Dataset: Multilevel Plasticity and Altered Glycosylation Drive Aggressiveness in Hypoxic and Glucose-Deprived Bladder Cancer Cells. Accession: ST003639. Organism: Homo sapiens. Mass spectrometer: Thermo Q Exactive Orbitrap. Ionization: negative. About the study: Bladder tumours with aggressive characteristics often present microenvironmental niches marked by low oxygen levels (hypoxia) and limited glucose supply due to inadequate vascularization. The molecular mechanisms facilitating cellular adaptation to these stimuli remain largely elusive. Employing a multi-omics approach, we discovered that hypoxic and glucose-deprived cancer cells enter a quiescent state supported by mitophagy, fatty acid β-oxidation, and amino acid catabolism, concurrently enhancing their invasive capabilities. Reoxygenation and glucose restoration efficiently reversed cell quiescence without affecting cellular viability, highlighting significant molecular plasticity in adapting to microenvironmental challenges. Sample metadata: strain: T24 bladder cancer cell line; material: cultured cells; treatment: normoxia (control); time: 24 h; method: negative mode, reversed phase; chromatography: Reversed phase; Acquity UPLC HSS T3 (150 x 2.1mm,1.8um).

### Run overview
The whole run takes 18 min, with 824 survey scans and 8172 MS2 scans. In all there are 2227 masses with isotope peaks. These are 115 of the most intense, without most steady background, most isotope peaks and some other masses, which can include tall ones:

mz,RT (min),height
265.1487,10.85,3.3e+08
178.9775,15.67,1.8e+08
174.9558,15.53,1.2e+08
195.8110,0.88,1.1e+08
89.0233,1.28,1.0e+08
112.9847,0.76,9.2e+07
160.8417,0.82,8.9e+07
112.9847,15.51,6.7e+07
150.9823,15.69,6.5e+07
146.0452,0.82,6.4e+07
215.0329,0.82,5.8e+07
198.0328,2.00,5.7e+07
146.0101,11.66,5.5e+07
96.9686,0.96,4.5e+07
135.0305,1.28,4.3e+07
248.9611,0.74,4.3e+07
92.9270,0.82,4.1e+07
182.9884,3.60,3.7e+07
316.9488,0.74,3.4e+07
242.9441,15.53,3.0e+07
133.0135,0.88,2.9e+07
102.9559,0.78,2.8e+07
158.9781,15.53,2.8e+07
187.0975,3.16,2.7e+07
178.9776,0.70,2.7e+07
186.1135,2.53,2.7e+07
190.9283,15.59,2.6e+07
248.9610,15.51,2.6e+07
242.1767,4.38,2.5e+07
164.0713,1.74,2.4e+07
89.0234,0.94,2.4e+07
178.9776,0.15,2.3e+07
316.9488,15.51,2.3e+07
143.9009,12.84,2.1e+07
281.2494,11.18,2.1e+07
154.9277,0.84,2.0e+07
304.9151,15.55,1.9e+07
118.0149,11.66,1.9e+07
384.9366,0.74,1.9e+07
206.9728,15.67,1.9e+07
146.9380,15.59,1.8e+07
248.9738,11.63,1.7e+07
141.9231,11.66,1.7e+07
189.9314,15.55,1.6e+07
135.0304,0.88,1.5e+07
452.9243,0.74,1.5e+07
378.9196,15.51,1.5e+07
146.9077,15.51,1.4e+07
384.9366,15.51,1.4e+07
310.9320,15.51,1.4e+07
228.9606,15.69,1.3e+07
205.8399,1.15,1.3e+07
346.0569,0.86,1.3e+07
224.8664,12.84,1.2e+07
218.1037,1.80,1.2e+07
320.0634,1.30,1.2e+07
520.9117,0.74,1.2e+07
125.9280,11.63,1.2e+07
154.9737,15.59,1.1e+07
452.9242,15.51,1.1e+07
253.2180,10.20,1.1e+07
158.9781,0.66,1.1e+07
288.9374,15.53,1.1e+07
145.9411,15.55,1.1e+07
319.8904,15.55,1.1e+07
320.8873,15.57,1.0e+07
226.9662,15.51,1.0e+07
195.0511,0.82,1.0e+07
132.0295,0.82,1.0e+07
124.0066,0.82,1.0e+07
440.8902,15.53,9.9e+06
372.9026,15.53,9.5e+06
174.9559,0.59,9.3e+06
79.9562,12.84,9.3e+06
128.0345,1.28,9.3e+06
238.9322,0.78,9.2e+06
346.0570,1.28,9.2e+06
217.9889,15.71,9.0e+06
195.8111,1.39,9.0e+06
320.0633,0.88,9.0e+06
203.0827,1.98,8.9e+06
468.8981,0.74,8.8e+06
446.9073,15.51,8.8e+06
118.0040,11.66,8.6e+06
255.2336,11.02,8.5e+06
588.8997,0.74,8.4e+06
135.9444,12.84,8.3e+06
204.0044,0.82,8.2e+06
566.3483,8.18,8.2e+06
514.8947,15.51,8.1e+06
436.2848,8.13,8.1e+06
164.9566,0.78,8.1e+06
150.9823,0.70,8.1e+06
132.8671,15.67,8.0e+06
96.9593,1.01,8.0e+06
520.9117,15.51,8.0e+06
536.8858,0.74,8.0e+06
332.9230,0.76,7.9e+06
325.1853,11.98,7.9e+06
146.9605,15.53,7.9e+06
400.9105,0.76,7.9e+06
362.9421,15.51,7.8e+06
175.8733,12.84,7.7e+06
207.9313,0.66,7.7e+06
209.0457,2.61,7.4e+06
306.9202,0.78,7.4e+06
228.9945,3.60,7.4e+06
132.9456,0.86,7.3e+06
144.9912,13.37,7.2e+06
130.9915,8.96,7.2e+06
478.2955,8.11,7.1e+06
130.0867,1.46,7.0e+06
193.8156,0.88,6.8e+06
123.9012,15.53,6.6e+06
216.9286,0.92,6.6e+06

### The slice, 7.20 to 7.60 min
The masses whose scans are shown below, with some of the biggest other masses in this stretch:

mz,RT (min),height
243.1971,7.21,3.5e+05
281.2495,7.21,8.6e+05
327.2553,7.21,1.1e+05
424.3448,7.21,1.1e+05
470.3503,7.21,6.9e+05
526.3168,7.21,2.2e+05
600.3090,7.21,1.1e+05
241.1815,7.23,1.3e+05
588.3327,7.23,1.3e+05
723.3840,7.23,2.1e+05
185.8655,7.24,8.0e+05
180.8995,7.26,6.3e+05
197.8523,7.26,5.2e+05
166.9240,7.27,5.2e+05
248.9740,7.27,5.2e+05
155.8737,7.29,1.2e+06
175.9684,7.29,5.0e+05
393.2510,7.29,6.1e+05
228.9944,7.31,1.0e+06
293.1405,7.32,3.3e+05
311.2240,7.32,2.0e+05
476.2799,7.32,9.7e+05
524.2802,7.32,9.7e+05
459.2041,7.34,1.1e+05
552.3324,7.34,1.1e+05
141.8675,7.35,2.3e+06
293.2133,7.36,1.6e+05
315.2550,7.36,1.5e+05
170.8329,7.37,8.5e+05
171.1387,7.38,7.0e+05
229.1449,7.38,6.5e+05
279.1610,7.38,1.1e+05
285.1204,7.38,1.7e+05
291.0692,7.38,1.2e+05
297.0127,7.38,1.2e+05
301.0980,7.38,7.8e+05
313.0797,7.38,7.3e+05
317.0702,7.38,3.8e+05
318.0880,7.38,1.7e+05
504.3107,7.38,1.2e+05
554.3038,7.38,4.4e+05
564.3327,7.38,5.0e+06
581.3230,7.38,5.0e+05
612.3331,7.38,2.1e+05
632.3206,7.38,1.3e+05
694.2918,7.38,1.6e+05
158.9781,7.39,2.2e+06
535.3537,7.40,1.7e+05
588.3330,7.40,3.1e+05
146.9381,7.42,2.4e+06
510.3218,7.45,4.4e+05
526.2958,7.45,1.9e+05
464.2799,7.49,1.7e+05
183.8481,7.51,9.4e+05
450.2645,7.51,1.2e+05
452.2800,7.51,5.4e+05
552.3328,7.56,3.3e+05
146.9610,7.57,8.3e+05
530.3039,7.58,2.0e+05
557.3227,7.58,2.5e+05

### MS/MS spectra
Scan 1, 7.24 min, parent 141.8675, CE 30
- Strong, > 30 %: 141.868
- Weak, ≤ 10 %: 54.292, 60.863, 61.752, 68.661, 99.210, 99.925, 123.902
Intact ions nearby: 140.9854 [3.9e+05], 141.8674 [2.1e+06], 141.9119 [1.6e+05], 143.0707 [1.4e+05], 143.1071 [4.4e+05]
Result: Likely inorganic or metal-containing ion. A better scan would help confirm this.

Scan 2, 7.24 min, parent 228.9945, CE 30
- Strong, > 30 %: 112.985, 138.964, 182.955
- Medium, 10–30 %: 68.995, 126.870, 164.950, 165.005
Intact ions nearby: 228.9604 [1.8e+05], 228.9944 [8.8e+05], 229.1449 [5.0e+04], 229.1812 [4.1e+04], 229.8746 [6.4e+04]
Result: Ion formula C4H3F6O4-; adduct and structure open. Much of the strong signal is not assigned to this ion.

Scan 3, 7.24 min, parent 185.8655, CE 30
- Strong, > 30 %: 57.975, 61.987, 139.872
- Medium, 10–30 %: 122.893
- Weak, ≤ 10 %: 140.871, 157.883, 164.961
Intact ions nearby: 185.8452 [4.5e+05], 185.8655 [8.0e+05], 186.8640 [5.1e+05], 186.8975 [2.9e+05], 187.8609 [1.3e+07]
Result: Likely inorganic or metal-containing ion.

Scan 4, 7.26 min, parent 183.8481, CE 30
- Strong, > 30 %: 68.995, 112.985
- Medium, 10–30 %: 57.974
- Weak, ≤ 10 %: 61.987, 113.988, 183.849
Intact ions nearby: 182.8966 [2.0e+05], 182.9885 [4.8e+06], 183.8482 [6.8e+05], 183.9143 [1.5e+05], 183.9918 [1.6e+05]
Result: Likely inorganic or metal-containing ion.

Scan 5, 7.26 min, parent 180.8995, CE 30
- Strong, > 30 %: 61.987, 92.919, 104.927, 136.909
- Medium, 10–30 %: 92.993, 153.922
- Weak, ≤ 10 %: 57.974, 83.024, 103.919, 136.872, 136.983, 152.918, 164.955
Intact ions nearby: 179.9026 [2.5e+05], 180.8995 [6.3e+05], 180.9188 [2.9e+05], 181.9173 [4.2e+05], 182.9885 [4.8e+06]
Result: Likely inorganic or metal-containing ion. The spectrum may be mixed.

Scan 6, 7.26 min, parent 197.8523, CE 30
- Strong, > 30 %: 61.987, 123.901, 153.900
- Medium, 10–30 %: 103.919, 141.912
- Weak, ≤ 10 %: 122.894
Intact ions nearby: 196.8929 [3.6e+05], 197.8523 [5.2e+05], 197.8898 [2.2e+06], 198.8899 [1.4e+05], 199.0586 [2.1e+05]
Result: Likely inorganic or metal-containing ion. The spectrum may be mixed.

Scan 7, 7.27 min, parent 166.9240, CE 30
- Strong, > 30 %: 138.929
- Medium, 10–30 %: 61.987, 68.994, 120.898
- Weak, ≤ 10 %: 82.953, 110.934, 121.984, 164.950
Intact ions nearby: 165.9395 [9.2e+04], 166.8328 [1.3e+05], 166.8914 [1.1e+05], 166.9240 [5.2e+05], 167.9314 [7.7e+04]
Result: Likely inorganic or metal-containing ion.

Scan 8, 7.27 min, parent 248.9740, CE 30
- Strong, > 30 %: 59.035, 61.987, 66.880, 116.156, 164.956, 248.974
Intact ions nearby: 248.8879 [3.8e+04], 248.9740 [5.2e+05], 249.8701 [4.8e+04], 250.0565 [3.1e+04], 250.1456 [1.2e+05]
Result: Likely inorganic or metal-containing ion.

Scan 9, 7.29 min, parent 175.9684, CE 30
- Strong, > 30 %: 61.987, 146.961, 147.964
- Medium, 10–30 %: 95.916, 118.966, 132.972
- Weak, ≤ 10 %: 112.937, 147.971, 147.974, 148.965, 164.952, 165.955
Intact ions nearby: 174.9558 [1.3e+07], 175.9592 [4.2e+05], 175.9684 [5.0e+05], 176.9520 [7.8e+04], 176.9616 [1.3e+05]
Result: Likely inorganic or metal-containing ion. The spectrum may be mixed.

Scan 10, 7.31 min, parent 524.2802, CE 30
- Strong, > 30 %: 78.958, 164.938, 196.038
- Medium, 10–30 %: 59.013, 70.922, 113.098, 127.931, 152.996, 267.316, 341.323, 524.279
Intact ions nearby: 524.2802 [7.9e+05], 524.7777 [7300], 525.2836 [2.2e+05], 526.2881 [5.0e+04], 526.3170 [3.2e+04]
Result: Tentative composition C27H43NO7P-.
Possible structures for C27H44NO7P [M-H]- (probability):
  28% GP-NAE 22:6, CCC=CCC=CCC=CCC=CCC=CCC=CCCC(=O)NCCOP(=O)(O)OCC(O)CO
  3% CCCCCCCCCC=CC=CC=CC=CC=CC=CC(=O)C(CN)OP(=O)(O)OCC(O)CO
  69% none of these
Peak assignments:
  78.958 O3P-
  113.098 C7H13O-
  152.996 C3H6O5P-
  196.038 C5H11NO5P-
  524.279 C27H43NO7P- (precursor)

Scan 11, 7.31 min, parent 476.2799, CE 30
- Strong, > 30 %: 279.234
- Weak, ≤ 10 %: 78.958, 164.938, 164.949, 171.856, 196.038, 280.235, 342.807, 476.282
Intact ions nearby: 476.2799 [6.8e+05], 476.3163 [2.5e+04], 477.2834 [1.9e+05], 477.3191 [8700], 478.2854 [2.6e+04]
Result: Ion formula C23H43NO7P-; adduct and structure open. A better scan would help confirm this.

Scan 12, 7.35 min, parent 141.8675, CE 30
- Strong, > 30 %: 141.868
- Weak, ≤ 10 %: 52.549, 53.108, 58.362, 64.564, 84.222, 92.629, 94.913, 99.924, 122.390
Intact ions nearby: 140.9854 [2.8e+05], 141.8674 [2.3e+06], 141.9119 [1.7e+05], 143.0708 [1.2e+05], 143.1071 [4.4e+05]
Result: Likely inorganic or metal-containing ion. A better scan would help confirm this.

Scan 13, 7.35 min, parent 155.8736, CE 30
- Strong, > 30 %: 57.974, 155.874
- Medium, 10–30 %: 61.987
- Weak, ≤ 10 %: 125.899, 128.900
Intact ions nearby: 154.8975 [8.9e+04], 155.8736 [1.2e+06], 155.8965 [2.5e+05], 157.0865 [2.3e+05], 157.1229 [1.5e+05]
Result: Likely inorganic or metal-containing ion.

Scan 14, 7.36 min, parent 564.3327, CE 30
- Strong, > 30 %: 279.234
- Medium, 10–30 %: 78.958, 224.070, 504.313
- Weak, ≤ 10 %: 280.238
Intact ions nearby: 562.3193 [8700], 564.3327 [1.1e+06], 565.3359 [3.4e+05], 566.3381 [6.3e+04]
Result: Ion formula C27H51NO9P-; adduct and structure open. A better scan would help confirm this.

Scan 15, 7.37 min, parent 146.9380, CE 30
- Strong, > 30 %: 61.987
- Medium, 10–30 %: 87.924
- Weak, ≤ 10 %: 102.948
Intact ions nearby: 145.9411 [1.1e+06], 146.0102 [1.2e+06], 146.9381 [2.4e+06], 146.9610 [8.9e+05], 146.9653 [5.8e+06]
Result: Likely inorganic or metal-containing ion. A better scan would help confirm this. The spectrum may be mixed.

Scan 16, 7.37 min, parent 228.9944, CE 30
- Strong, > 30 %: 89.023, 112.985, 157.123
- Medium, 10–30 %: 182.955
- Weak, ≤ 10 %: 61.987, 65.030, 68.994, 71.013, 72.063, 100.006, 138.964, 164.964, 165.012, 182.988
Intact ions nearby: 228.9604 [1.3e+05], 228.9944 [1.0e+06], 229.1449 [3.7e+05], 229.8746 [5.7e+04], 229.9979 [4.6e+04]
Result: Ion formula C4H3F6O4-; adduct and structure open. A better scan would help confirm this. Much of the strong signal is not assigned to this ion.

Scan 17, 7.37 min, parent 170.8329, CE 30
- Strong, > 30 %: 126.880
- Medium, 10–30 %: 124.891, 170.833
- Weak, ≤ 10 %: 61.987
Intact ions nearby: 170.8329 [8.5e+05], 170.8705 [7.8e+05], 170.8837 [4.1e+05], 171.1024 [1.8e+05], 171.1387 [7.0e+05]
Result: Likely inorganic or metal-containing ion. The spectrum may be mixed.

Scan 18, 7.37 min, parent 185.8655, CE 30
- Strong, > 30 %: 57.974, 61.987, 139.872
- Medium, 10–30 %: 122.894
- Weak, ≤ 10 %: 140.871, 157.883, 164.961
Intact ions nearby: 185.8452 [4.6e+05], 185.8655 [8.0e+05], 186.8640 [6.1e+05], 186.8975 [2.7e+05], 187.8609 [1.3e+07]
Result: Likely inorganic or metal-containing ion.

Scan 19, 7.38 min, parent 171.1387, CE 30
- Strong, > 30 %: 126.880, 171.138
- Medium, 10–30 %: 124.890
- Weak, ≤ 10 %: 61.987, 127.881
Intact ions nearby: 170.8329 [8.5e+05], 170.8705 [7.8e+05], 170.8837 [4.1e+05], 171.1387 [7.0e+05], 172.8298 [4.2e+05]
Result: Ion C10H19O2-, likely [M-H]- of C10H20O2; structure open. Much of the strong signal is not assigned to this ion. The spectrum may be mixed.

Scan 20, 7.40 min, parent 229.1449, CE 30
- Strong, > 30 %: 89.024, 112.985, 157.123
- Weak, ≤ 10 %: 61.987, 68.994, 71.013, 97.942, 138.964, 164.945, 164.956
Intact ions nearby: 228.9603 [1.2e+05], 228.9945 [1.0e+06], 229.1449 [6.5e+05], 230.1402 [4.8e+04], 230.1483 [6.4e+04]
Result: Ion C12H21O4-, likely [M-H]- of C12H22O4; structure open.
Possible structures for C12H22O4 [M-H]- (probability):
  17% 2-nonanoyloxypropanoic acid, CCCCCCCCC(=O)OC(C)C(=O)O (in silico)
  83% none of these
Peak assignments:
  89.024 C3H5O3- (loss of C9H16O)
  157.123 C9H17O2- (loss of C3H4O2)

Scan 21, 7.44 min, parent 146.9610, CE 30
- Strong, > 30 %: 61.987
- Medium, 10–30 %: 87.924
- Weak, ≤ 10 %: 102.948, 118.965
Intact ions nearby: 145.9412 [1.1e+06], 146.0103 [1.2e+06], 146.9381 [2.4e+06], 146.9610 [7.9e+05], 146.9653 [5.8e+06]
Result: Likely inorganic or metal-containing ion. The spectrum may be mixed.

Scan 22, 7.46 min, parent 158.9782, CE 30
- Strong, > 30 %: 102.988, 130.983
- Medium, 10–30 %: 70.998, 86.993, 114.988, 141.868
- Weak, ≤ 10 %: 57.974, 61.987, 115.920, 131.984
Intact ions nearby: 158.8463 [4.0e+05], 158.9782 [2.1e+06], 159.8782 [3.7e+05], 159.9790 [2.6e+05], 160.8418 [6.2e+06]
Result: Mass differences fit CO to 130.983, CO2 to 114.988.

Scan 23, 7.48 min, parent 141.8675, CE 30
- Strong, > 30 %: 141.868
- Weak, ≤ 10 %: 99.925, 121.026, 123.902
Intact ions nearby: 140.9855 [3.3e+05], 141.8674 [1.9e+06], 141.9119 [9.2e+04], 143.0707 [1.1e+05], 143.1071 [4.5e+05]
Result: Likely inorganic or metal-containing ion. A better scan would help confirm this.

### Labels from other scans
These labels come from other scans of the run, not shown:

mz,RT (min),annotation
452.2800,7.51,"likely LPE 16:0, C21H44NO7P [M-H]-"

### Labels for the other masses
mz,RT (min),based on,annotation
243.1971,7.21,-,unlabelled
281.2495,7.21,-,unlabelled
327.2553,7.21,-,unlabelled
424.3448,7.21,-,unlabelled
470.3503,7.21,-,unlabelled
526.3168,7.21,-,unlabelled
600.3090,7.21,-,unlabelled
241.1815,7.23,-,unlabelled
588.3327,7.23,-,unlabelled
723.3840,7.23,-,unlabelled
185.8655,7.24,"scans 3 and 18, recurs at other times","probably an inorganic or metal-containing ion (perhaps background, or a peak's tail)"
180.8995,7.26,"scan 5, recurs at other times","probably an inorganic or metal-containing ion (perhaps background, or a peak's tail)"
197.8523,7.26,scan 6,probably an inorganic or metal-containing ion
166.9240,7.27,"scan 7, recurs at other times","probably an inorganic or metal-containing ion (perhaps background, or a peak's tail)"
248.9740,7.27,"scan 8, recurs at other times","probably an inorganic or metal-containing ion (perhaps background, or a peak's tail)"
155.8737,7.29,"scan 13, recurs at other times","probably an inorganic or metal-containing ion (perhaps background, or a peak's tail)"
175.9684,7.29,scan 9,probably an inorganic or metal-containing ion
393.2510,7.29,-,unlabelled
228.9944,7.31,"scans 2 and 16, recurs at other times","probably C4H3F6O4- (the spectrum may be mixed) (perhaps background, or a peak's tail)"
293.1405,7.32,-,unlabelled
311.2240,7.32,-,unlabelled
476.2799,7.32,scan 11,probably C23H43NO7P-
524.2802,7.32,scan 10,tentatively C27H43NO7P-
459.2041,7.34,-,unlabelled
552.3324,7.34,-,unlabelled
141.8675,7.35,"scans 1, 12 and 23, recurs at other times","probably an inorganic or metal-containing ion (perhaps background, or a peak's tail)"
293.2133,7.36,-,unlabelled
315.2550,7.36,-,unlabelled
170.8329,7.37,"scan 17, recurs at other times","probably an inorganic or metal-containing ion (perhaps background, or a peak's tail)"
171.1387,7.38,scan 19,probably C10H20O2 [M-H]- (the spectrum may be mixed)
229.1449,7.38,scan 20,probably C12H22O4 [M-H]-
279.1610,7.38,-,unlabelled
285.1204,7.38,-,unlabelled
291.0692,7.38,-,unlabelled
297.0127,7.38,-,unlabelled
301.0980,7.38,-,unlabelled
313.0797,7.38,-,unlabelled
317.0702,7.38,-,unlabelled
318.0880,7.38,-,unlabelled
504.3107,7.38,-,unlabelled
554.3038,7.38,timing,probably [M+Cl]- of the molecule that gives 564.3327 (C26H50NO7P)
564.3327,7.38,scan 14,"probably C27H51NO9P-, which with 554.3038, 581.3230 and 632.3206 fits [M+HCOO]- of C26H50NO7P"
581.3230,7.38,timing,probably [M+NO3]- of the molecule that gives 564.3327 (C26H50NO7P)
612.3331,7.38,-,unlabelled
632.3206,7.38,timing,probably [M+HCOO+HCOONa]- of the molecule that gives 564.3327 (C26H50NO7P)
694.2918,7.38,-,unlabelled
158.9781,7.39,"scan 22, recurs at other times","unlabelled (perhaps background, or a peak's tail)"
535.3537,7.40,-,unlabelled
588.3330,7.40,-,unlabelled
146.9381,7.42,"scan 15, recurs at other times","probably an inorganic or metal-containing ion (perhaps background, or a peak's tail)"
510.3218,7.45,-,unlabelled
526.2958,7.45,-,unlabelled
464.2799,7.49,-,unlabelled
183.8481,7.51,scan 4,probably an inorganic or metal-containing ion
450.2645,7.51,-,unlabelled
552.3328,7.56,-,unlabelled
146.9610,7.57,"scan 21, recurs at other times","probably an inorganic or metal-containing ion (perhaps background, or a peak's tail)"
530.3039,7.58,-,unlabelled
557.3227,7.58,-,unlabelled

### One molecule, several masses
- At 7.38 min, 4 masses probably come from one molecule, C26H50NO7P: 564.3327 [M+HCOO]-, 554.3038 [M+Cl]-, 581.3230 [M+NO3]- and 632.3206 [M+HCOO+HCOONa]-.